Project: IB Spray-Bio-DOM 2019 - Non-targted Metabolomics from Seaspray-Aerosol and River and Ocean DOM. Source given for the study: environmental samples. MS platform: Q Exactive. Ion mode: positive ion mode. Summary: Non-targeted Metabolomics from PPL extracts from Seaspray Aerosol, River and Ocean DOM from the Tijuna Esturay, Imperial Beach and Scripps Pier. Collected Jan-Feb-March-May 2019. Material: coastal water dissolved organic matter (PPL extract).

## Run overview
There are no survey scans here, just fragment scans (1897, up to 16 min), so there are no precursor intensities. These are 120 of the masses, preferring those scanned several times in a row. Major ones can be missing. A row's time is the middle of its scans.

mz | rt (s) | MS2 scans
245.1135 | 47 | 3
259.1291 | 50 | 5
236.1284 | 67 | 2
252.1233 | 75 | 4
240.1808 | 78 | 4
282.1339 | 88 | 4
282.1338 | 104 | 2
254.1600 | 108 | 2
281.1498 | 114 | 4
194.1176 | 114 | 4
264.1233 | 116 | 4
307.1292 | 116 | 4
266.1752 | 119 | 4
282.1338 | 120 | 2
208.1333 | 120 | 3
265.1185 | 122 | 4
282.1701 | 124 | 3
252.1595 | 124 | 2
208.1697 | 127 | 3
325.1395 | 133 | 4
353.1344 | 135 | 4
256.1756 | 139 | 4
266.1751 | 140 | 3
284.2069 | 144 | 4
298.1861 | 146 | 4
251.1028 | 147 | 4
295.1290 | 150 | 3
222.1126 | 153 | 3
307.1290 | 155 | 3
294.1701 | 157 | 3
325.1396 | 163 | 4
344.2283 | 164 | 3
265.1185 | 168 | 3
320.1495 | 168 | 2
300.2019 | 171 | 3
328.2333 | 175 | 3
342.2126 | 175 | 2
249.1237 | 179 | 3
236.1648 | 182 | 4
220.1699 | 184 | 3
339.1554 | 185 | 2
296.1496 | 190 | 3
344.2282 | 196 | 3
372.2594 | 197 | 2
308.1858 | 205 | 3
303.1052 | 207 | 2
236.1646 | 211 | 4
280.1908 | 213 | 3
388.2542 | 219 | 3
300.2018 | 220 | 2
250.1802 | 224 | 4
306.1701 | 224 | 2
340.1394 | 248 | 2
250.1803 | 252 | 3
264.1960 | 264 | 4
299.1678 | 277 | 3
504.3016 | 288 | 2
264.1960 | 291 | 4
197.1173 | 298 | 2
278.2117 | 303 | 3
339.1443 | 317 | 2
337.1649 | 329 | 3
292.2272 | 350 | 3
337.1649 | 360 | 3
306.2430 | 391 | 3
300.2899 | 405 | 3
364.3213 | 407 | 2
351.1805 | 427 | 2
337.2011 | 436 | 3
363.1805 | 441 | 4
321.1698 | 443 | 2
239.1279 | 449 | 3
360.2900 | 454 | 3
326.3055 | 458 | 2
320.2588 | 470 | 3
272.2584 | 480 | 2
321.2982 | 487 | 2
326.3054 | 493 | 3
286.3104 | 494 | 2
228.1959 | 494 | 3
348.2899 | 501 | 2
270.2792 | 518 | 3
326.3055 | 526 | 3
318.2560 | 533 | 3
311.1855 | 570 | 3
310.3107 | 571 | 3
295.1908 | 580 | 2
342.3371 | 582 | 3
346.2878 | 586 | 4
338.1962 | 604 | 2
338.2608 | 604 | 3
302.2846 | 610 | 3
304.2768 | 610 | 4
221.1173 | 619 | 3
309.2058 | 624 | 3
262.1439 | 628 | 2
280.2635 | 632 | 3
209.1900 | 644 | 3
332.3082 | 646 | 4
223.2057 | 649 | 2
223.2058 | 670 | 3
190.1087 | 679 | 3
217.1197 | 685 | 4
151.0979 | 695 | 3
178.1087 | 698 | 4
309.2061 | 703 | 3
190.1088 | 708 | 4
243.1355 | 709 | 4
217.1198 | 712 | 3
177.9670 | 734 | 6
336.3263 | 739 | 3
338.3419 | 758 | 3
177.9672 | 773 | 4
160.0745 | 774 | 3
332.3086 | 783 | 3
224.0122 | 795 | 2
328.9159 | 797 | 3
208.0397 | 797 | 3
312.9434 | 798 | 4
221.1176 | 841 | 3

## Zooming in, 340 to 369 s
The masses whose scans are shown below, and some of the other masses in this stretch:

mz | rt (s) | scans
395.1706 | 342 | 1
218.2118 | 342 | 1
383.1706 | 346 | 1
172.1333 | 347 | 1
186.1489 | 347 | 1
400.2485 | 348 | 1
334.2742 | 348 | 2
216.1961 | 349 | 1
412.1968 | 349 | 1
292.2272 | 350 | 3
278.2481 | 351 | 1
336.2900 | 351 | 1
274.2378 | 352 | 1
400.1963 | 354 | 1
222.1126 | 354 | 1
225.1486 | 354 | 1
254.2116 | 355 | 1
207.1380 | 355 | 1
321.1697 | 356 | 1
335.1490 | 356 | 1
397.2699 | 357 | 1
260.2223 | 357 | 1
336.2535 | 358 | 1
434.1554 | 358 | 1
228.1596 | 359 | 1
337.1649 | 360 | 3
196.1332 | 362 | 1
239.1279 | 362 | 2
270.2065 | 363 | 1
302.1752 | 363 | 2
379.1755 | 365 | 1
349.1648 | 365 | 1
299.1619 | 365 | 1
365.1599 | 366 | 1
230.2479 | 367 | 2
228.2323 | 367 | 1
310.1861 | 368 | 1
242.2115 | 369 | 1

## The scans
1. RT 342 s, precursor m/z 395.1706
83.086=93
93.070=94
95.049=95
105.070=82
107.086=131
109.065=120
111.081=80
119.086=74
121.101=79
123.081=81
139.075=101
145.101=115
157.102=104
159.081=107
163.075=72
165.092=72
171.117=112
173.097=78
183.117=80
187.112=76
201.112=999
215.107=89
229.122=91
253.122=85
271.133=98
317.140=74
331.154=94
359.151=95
C20H27O8+; most likely C20H26O8 as [M+H]+. No structure assigned.
Peaks:
  83.086 = C6H11+
  93.070 = C7H9+
  95.049 = C6H7O+
  105.070 = C8H9+
  107.086 = C8H11+
  109.065 = C7H9O+
  111.081 = C7H11O+
  119.086 = C9H11+
  121.101 = C9H13+
  123.081 = C8H11O+
  139.075 = C8H11O2+
  145.101 = C11H13+
  157.102 = C12H13+
  159.081 = C11H11O+
  163.075 = C10H11O2+
  165.092 = C10H13O2+
  171.117 = C13H15+
  173.097 = C12H13O+
  183.117 = C14H15+
  187.112 = C13H15O+
  201.112 = C10H17O4+ (loss of C10H10O4)
  215.107 = C14H15O2+ (loss of C6H12O6)
  229.122 = C15H17O2+ (loss of C5H10O6)
  253.122 = C17H17O2+
  271.133 = C17H19O3+ (loss of C3H8O5)
  331.154 = C19H23O5+ (loss of CH2O2 + H2O)

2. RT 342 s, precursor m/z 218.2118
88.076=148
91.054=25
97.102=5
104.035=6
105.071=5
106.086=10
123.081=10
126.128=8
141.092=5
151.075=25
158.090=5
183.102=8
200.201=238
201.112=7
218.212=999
Composition C12H28NO2+; not identified further.
Peaks:
  200.201 = C12H26NO+ (loss of H2O)
  218.212 = C12H28NO2+ precursor

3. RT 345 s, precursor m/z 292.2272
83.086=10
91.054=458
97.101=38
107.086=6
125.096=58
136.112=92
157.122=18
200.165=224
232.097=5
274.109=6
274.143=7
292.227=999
C18H30NO2+; most likely C18H30NO2 as [M]+. No structure assigned.
Peaks:
  91.054 = C7H7+
  97.101 = C7H13+ (loss of C11H17NO2)
  125.096 = C8H13O+ (loss of C10H17NO)
  136.112 = C9H14N+ (loss of C9H16O2)
  157.122 = C9H17O2+ (loss of C9H13N)
  200.165 = C11H22NO2+ (loss of C7H8)
  292.227 = C18H30NO2+ precursor

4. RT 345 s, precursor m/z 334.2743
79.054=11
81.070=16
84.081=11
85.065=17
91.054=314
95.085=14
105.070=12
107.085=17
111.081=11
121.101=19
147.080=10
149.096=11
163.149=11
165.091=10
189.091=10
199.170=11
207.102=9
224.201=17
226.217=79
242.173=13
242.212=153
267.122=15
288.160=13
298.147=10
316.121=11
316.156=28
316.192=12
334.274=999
C21H36NO2+; most likely C21H36NO2 as [M]+. No structure assigned.
Peaks:
  81.070 = C6H9+
  85.065 = C5H9O+
  91.054 = C7H7+
  95.085 = C7H11+
  107.085 = C8H11+
  121.101 = C9H13+
  224.201 = C14H26NO+ (loss of C7H10O)
  226.217 = C14H28NO+ (loss of C7H8O)
  242.212 = C14H28NO2+ (loss of C7H8)
  334.274 = C21H36NO2+ precursor

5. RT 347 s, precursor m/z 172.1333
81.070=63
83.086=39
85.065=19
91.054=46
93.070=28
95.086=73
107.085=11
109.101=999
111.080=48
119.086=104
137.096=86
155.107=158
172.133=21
C9H18NO2+; most likely C9H14O2 as [M+NH4]+. No structure assigned.
Peaks:
  81.070 = C6H9+ (loss of C3H9NO2)
  91.054 = C7H7+
  95.086 = C7H11+ (loss of C2H7NO2)
  109.101 = C8H13+ (loss of CH5NO2)
  111.080 = C7H11O+ (loss of C2H7NO)
  119.086 = C9H11+ (loss of 2 H2O + NH3)
  137.096 = C9H13O+ (loss of H2O + NH3)
  155.107 = C9H15O2+ (loss of NH3)
  172.133 = C9H18NO2+ precursor

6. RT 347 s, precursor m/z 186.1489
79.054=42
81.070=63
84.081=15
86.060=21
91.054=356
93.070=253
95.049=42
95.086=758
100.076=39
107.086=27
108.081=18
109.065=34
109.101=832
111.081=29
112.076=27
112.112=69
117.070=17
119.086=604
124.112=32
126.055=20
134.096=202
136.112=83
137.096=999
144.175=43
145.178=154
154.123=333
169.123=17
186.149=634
Composition C10H20NO2+; not identified further.
Peaks:
  79.054 = C6H7+
  81.070 = C6H9+ (loss of C4H11NO2)
  91.054 = C7H7+
  93.070 = C7H9+
  95.049 = C6H7O+
  95.086 = C7H11+ (loss of C3H9NO2)
  109.101 = C8H13+ (loss of C2H7NO2)
  112.112 = C7H14N+ (loss of C3H6O2)
  119.086 = C9H11+
  134.096 = C9H12N+
  136.112 = C9H14N+
  137.096 = C9H13O+
  154.123 = C9H16NO+ (loss of CH4O)
  186.149 = C10H20NO2+ precursor

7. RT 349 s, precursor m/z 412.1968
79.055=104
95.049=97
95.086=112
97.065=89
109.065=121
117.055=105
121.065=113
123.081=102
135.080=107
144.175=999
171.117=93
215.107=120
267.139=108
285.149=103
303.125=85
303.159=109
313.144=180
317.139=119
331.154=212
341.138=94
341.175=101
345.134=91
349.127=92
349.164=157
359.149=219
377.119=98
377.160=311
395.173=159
Composition C20H30NO8+; not identified further.
Peaks:
  79.055 = C6H7+
  95.049 = C6H7O+
  95.086 = C7H11+
  97.065 = C6H9O+
  109.065 = C7H9O+
  117.055 = C5H9O3+
  121.065 = C8H9O+
  123.081 = C8H11O+
  135.080 = C9H11O+
  171.117 = C13H15+
  215.107 = C14H15O2+ (loss of C6H15NO6)
  285.149 = C18H21O3+
  303.159 = C18H23O4+ (loss of C2H7NO4)
  313.144 = C19H21O4+
  317.139 = C18H21O5+
  331.154 = C19H23O5+
  341.138 = C20H21O5+
  345.134 = C19H21O6+
  349.164 = C19H25O6+ (loss of CH5NO2)
  359.149 = C20H23O6+ (loss of 2 H2O + NH3)
  377.160 = C20H25O7+ (loss of H2O + NH3)

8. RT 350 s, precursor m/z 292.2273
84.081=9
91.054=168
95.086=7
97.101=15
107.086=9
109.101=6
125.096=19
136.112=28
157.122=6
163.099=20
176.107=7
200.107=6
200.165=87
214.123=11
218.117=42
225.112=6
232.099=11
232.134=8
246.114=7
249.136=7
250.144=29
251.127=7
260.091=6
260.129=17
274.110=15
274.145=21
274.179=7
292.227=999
Composition C18H30NO2+; not identified further.
Chance of each structure for C18H30NO2 [M]+:
  C[N+](C)(CCCCCCCCC(=O)O)Cc1ccccc1 (in silico): 8%
  COC(=O)CCCCCCC[N+](C)(C)Cc1ccccc1 (in silico): 4%
  other: 88%
Peaks:
  84.081 = C5H10N+
  91.054 = C7H7+
  95.086 = C7H11+ (loss of C11H19NO2)
  97.101 = C7H13+ (loss of C11H17NO2)
  107.086 = C8H11+ (loss of C10H19NO2)
  125.096 = C8H13O+ (loss of C10H17NO)
  136.112 = C9H14N+ (loss of C9H16O2)
  163.099 = C10H13NO+•
  176.107 = C11H14NO+ (loss of C7H16O)
  200.165 = C11H22NO2+ (loss of C7H8)
  292.227 = C18H30NO2+ precursor

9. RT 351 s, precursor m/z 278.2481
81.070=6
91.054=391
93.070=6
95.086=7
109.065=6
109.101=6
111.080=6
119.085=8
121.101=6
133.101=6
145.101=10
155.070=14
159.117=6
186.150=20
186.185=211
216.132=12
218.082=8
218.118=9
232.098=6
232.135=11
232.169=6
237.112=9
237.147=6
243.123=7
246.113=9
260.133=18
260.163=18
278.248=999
C18H32NO+; most likely C18H31NO as [M+H]+. No structure assigned. Likely class: Benzene and substituted derivatives.
Peaks:
  91.054 = C7H7+ (loss of C11H25NO)
  186.185 = C11H24NO+ (loss of C7H8)
  278.248 = C18H32NO+ precursor

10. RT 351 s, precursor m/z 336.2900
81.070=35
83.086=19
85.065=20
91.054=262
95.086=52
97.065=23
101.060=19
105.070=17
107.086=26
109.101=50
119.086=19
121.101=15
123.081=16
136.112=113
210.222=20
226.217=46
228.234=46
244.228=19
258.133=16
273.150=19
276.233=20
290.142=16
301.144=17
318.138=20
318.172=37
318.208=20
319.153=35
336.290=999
Best ion formula, uncertain: C21H38NO2+. This spectrum alone may not be enough to confirm it.
Peaks:
  81.070 = C6H9+
  83.086 = C6H11+
  85.065 = C5H9O+
  91.054 = C7H7+
  95.086 = C7H11+
  97.065 = C6H9O+
  101.060 = C5H9O2+
  105.070 = C8H9+
  107.086 = C8H11+
  109.101 = C8H13+
  119.086 = C9H11+
  121.101 = C9H13+
  123.081 = C8H11O+
  136.112 = C9H14N+
  210.222 = C14H28N+ (loss of C7H10O2)
  226.217 = C14H28NO+ (loss of C7H10O)
  244.228 = C14H30NO2+ (loss of C7H8)
  276.233 = C18H30NO+ (loss of C3H8O)
  336.290 = C21H38NO2+ precursor

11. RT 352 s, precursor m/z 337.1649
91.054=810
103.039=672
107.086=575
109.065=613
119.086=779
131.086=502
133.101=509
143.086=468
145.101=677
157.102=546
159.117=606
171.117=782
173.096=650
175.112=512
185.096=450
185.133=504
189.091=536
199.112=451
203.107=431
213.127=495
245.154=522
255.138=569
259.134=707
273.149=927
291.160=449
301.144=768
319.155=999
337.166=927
Composition C18H25O6+; not identified further.
Peaks:
  91.054 = C7H7+
  103.039 = C4H7O3+
  107.086 = C8H11+
  109.065 = C7H9O+
  119.086 = C9H11+
  131.086 = C10H11+
  133.101 = C10H13+
  143.086 = C11H11+ (loss of C7H14O6)
  145.101 = C11H13+ (loss of C7H12O6)
  157.102 = C12H13+ (loss of C6H12O6)
  159.117 = C12H15+ (loss of C6H10O6)
  171.117 = C13H15+ (loss of C5H10O6)
  173.096 = C12H13O+ (loss of C6H12O5)
  175.112 = C12H15O+ (loss of C6H10O5)
  185.096 = C13H13O+ (loss of C5H12O5)
  185.133 = C14H17+ (loss of C4H8O6)
  189.091 = C12H13O2+ (loss of C6H12O4)
  199.112 = C14H15O+ (loss of C4H10O5)
  203.107 = C13H15O2+ (loss of C5H10O4)
  213.127 = C15H17O+ (loss of C3H8O5)
  245.154 = C16H21O2+ (loss of C2H4O4)
  255.138 = C17H19O2+
  259.134 = C16H19O3+ (loss of C2H6O3)
  273.149 = C17H21O3+ (loss of CH2O2 + H2O)
  291.160 = C17H23O4+ (loss of CH2O2)
  301.144 = C18H21O4+ (loss of 2 H2O)
  319.155 = C18H23O5+ (loss of H2O)
  337.166 = C18H25O6+ precursor

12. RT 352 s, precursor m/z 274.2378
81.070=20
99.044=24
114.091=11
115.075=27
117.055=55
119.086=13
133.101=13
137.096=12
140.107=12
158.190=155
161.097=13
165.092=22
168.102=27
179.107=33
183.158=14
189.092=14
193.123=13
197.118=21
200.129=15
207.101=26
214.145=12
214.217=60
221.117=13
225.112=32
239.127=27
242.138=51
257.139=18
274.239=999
Composition C15H32NO3+; not identified further.
Peaks:
  81.070 = C6H9+
  99.044 = C5H7O2+
  114.091 = C6H12NO+ (loss of C9H20O2)
  115.075 = C6H11O2+ (loss of C9H21NO)
  117.055 = C5H9O3+ (loss of C10H23N)
  119.086 = C9H11+
  133.101 = C10H13+
  137.096 = C9H13O+
  140.107 = C8H14NO+
  158.190 = C10H24N+ (loss of C5H8O3)
  214.217 = C13H28NO+ (loss of C2H4O2)
  274.239 = C15H32NO3+ precursor

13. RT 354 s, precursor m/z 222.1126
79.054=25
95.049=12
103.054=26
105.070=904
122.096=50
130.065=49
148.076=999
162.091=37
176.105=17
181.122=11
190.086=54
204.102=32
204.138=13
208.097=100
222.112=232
C12H16NO3+; most likely C12H15NO3 as [M+H]+. No structure assigned. Likely class: Fatty Acyls.
Chance of each structure for C12H15NO3 [M+H]+:
  methyl 3-oxo-3-(2-phenylethylamino)propanoate, COC(=O)CC(=O)NCCc1ccccc1: 18%
  O=C(O)CCC(=O)NCCc1ccccc1: 4%
  other: 78%
Peaks:
  105.070 = C8H9+ (loss of C4H7NO3)
  122.096 = C8H12N+ (loss of C4H4O3)
  130.065 = C9H8N+ (loss of C3H8O3)
  148.076 = C9H10NO+ (loss of C3H6O2)
  190.086 = C11H12NO2+ (loss of CH4O)
  208.097 = C11H14NO3+ (loss of CH2)
  222.112 = C12H16NO3+ precursor

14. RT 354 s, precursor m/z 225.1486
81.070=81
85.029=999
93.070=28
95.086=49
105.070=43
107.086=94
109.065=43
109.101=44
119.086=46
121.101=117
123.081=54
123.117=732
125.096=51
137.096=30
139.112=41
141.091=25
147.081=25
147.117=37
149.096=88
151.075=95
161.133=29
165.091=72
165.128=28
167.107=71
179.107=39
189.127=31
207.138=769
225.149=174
Composition C13H21O3+; not identified further.
Peaks:
  81.070 = C6H9+ (loss of C7H12O3)
  85.029 = C4H5O2+ (loss of C9H16O)
  95.086 = C7H11+ (loss of C6H10O3)
  105.070 = C8H9+ (loss of C5H12O3)
  107.086 = C8H11+ (loss of C5H10O3)
  109.065 = C7H9O+ (loss of C6H12O2)
  109.101 = C8H13+ (loss of C5H8O3)
  119.086 = C9H11+ (loss of C4H10O3)
  121.101 = C9H13+ (loss of C4H8O3)
  123.081 = C8H11O+ (loss of C5H10O2)
  123.117 = C9H15+ (loss of C4H6O3)
  125.096 = C8H13O+ (loss of C5H8O2)
  139.112 = C9H15O+ (loss of C4H6O2)
  149.096 = C10H13O+ (loss of C3H8O2)
  151.075 = C9H11O2+ (loss of C4H10O)
  165.091 = C10H13O2+ (loss of C3H8O)
  167.107 = C10H15O2+ (loss of C3H6O)
  207.138 = C13H19O2+ (loss of H2O)
  225.149 = C13H21O3+ precursor

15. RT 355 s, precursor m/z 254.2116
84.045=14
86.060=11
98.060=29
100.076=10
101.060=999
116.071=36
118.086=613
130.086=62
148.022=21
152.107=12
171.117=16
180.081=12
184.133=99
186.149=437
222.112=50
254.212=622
Composition C15H28NO2+; not identified further.
Peaks:
  101.060 = C5H9O2+ (loss of C10H19N)
  118.086 = C5H12NO2+ (loss of C10H16)
  130.086 = C6H12NO2+ (loss of C9H16)
  184.133 = C10H18NO2+ (loss of C5H10)
  186.149 = C10H20NO2+ (loss of C5H8)
  254.212 = C15H28NO2+ precursor

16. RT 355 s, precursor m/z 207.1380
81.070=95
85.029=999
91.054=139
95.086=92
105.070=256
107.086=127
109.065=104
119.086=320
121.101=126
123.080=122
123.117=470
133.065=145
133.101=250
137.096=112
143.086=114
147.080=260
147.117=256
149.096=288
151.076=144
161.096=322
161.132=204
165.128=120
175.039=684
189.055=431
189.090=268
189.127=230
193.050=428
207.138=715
Composition C13H19O2+; not identified further.
Peaks:
  81.070 = C6H9+ (loss of C7H10O2)
  85.029 = C4H5O2+ (loss of C9H14)
  91.054 = C7H7+ (loss of C6H12O2)
  95.086 = C7H11+ (loss of C6H8O2)
  105.070 = C8H9+ (loss of C5H10O2)
  107.086 = C8H11+ (loss of C5H8O2)
  109.065 = C7H9O+ (loss of C6H10O)
  119.086 = C9H11+ (loss of C4H8O2)
  121.101 = C9H13+ (loss of C4H6O2)
  123.080 = C8H11O+ (loss of C5H8O)
  123.117 = C9H15+ (loss of C4H4O2)
  133.065 = C9H9O+ (loss of C4H10O)
  133.101 = C10H13+ (loss of C3H6O2)
  137.096 = C9H13O+ (loss of C4H6O)
  143.086 = C11H11+
  147.080 = C10H11O+ (loss of C3H8O)
  147.117 = C11H15+ (loss of C2H4O2)
  149.096 = C10H13O+ (loss of C3H6O)
  151.076 = C9H11O2+ (loss of C4H8)
  161.096 = C11H13O+ (loss of C2H6O)
  161.132 = C12H17+ (loss of CH2O2)
  165.128 = C11H17O+ (loss of C2H2O)
  189.127 = C13H17O+ (loss of H2O)
  207.138 = C13H19O2+ precursor

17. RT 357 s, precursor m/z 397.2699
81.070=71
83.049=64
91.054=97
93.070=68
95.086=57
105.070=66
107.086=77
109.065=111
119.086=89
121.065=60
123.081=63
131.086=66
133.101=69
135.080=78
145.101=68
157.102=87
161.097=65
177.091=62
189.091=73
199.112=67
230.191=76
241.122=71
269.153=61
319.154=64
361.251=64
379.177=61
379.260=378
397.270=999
Best ion formula, uncertain: C21H37N2O5+.
Peaks:
  81.070 = C6H9+
  83.049 = C5H7O+
  91.054 = C7H7+
  93.070 = C7H9+
  95.086 = C7H11+
  105.070 = C8H9+
  107.086 = C8H11+
  109.065 = C7H9O+
  119.086 = C9H11+
  121.065 = C8H9O+
  123.081 = C8H11O+
  131.086 = C10H11+
  133.101 = C10H13+
  135.080 = C9H11O+
  145.101 = C11H13+
  157.102 = C12H13+
  161.097 = C11H13O+
  177.091 = C11H13O2+
  189.091 = C12H13O2+
  199.112 = C14H15O+
  230.191 = C16H24N+ (loss of C5H13NO5)
  269.153 = C18H21O2+
  379.260 = C21H35N2O4+ (loss of H2O)
  397.270 = C21H37N2O5+ precursor

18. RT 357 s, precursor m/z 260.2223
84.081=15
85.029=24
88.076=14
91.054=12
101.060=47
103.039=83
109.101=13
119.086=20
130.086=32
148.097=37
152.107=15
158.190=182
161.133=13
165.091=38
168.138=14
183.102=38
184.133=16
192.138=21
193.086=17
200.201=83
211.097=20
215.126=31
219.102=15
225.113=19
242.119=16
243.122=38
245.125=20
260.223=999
Best ion formula, uncertain: C14H30NO3+.
Peaks:
  84.081 = C5H10N+ (loss of C9H20O3)
  85.029 = C4H5O2+
  88.076 = C4H10NO+ (loss of C10H20O2)
  91.054 = C7H7+
  101.060 = C5H9O2+ (loss of C9H21NO)
  103.039 = C4H7O3+ (loss of C10H23N)
  109.101 = C8H13+
  119.086 = C9H11+
  130.086 = C6H12NO2+ (loss of C8H18O)
  148.097 = C6H14NO3+ (loss of C8H16)
  158.190 = C10H24N+ (loss of C4H6O3)
  161.133 = C12H17+
  200.201 = C12H26NO+ (loss of C2H4O2)
  260.223 = C14H30NO3+ precursor

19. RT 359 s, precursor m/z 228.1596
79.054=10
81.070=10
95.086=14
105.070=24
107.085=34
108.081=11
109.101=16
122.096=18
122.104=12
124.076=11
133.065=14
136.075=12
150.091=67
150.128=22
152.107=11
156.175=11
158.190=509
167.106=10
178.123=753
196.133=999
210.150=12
Composition C12H22NO3+; not identified further.
Peaks:
  150.091 = C9H12NO+
  178.123 = C11H16NO+
  196.133 = C11H18NO2+ (loss of CH4O)

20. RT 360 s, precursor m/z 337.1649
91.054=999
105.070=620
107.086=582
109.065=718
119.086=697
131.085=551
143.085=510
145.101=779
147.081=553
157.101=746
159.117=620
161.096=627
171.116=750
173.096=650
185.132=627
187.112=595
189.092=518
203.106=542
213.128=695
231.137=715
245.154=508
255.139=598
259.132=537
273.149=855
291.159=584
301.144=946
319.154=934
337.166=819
C18H25O6+; most likely C18H24O6 as [M+H]+. No structure assigned.
Peaks:
  91.054 = C7H7+
  105.070 = C8H9+
  107.086 = C8H11+
  109.065 = C7H9O+
  119.086 = C9H11+
  131.085 = C10H11+
  143.085 = C11H11+ (loss of C7H14O6)
  145.101 = C11H13+ (loss of C7H12O6)
  147.081 = C10H11O+ (loss of C8H14O5)
  157.101 = C12H13+ (loss of C6H12O6)
  159.117 = C12H15+ (loss of C6H10O6)
  161.096 = C11H13O+ (loss of C7H12O5)
  171.116 = C13H15+ (loss of C5H10O6)
  173.096 = C12H13O+ (loss of C6H12O5)
  185.132 = C14H17+ (loss of C4H8O6)
  187.112 = C13H15O+ (loss of C5H10O5)
  189.092 = C12H13O2+ (loss of C6H12O4)
  203.106 = C13H15O2+ (loss of C5H10O4)
  213.128 = C15H17O+ (loss of C3H8O5)
  231.137 = C15H19O2+ (loss of C3H6O4)
  245.154 = C16H21O2+ (loss of C2H4O4)
  255.139 = C17H19O2+
  259.132 = C16H19O3+ (loss of C2H6O3)
  273.149 = C17H21O3+ (loss of CH2O2 + H2O)
  291.159 = C17H23O4+ (loss of CH2O2)
  301.144 = C18H21O4+ (loss of 2 H2O)
  319.154 = C18H23O5+ (loss of H2O)
  337.166 = C18H25O6+ precursor

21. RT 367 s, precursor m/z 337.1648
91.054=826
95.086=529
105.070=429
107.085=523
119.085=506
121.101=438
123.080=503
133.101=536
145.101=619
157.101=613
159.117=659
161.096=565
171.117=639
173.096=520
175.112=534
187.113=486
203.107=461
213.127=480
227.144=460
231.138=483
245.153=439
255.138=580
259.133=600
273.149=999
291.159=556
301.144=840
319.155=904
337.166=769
C18H25O6+; most likely C18H24O6 as [M+H]+. No structure assigned.
Peaks:
  91.054 = C7H7+
  95.086 = C7H11+
  105.070 = C8H9+
  107.085 = C8H11+
  119.085 = C9H11+
  121.101 = C9H13+
  123.080 = C8H11O+
  133.101 = C10H13+
  145.101 = C11H13+ (loss of C7H12O6)
  157.101 = C12H13+ (loss of C6H12O6)
  159.117 = C12H15+ (loss of C6H10O6)
  161.096 = C11H13O+ (loss of C7H12O5)
  171.117 = C13H15+ (loss of C5H10O6)
  173.096 = C12H13O+ (loss of C6H12O5)
  175.112 = C12H15O+ (loss of C6H10O5)
  203.107 = C13H15O2+ (loss of C5H10O4)
  213.127 = C15H17O+ (loss of C3H8O5)
  227.144 = C16H19O+ (loss of C2H6O5)
  231.138 = C15H19O2+ (loss of C3H6O4)
  245.153 = C16H21O2+ (loss of C2H4O4)
  255.138 = C17H19O2+
  259.133 = C16H19O3+ (loss of C2H6O3)
  273.149 = C17H21O3+ (loss of CH2O2 + H2O)
  291.159 = C17H23O4+ (loss of CH2O2)
  301.144 = C18H21O4+ (loss of 2 H2O)
  319.155 = C18H23O5+ (loss of H2O)
  337.166 = C18H25O6+ precursor

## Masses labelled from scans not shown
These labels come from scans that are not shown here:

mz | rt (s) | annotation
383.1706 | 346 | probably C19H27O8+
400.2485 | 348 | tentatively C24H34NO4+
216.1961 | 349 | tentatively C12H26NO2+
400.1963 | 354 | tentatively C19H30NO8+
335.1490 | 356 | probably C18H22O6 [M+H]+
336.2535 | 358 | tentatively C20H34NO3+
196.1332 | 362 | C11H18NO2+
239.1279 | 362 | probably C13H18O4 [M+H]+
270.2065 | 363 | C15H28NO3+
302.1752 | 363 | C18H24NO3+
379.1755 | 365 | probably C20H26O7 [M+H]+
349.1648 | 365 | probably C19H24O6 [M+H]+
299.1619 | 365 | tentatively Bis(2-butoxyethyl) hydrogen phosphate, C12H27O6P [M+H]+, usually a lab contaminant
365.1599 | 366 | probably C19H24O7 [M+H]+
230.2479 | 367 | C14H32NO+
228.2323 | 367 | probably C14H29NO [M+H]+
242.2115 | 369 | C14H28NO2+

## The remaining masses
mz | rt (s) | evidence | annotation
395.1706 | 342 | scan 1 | probably C20H26O8 [M+H]+
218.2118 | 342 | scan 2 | C12H28NO2+
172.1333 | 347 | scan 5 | probably C9H14O2 [M+NH4]+
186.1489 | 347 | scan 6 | C10H20NO2+
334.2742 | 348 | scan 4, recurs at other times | probably C21H36NO2 [M]+ (perhaps background, or a peak's tail)
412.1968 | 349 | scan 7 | C20H30NO8+
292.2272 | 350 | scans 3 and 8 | probably C18H30NO2 [M]+
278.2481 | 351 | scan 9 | probably C18H31NO [M+H]+
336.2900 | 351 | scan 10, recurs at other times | tentatively C21H38NO2+ (perhaps background, or a peak's tail)
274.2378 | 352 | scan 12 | C15H32NO3+
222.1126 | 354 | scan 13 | probably C12H15NO3 [M+H]+
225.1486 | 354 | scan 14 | C13H21O3+
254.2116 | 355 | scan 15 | C15H28NO2+
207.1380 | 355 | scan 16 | C13H19O2+
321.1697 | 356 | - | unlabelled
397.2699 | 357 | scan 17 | tentatively C21H37N2O5+
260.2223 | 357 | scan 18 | tentatively C14H30NO3+
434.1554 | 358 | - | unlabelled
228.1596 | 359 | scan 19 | C12H22NO3+
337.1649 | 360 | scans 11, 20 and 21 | probably C18H24O6 [M+H]+
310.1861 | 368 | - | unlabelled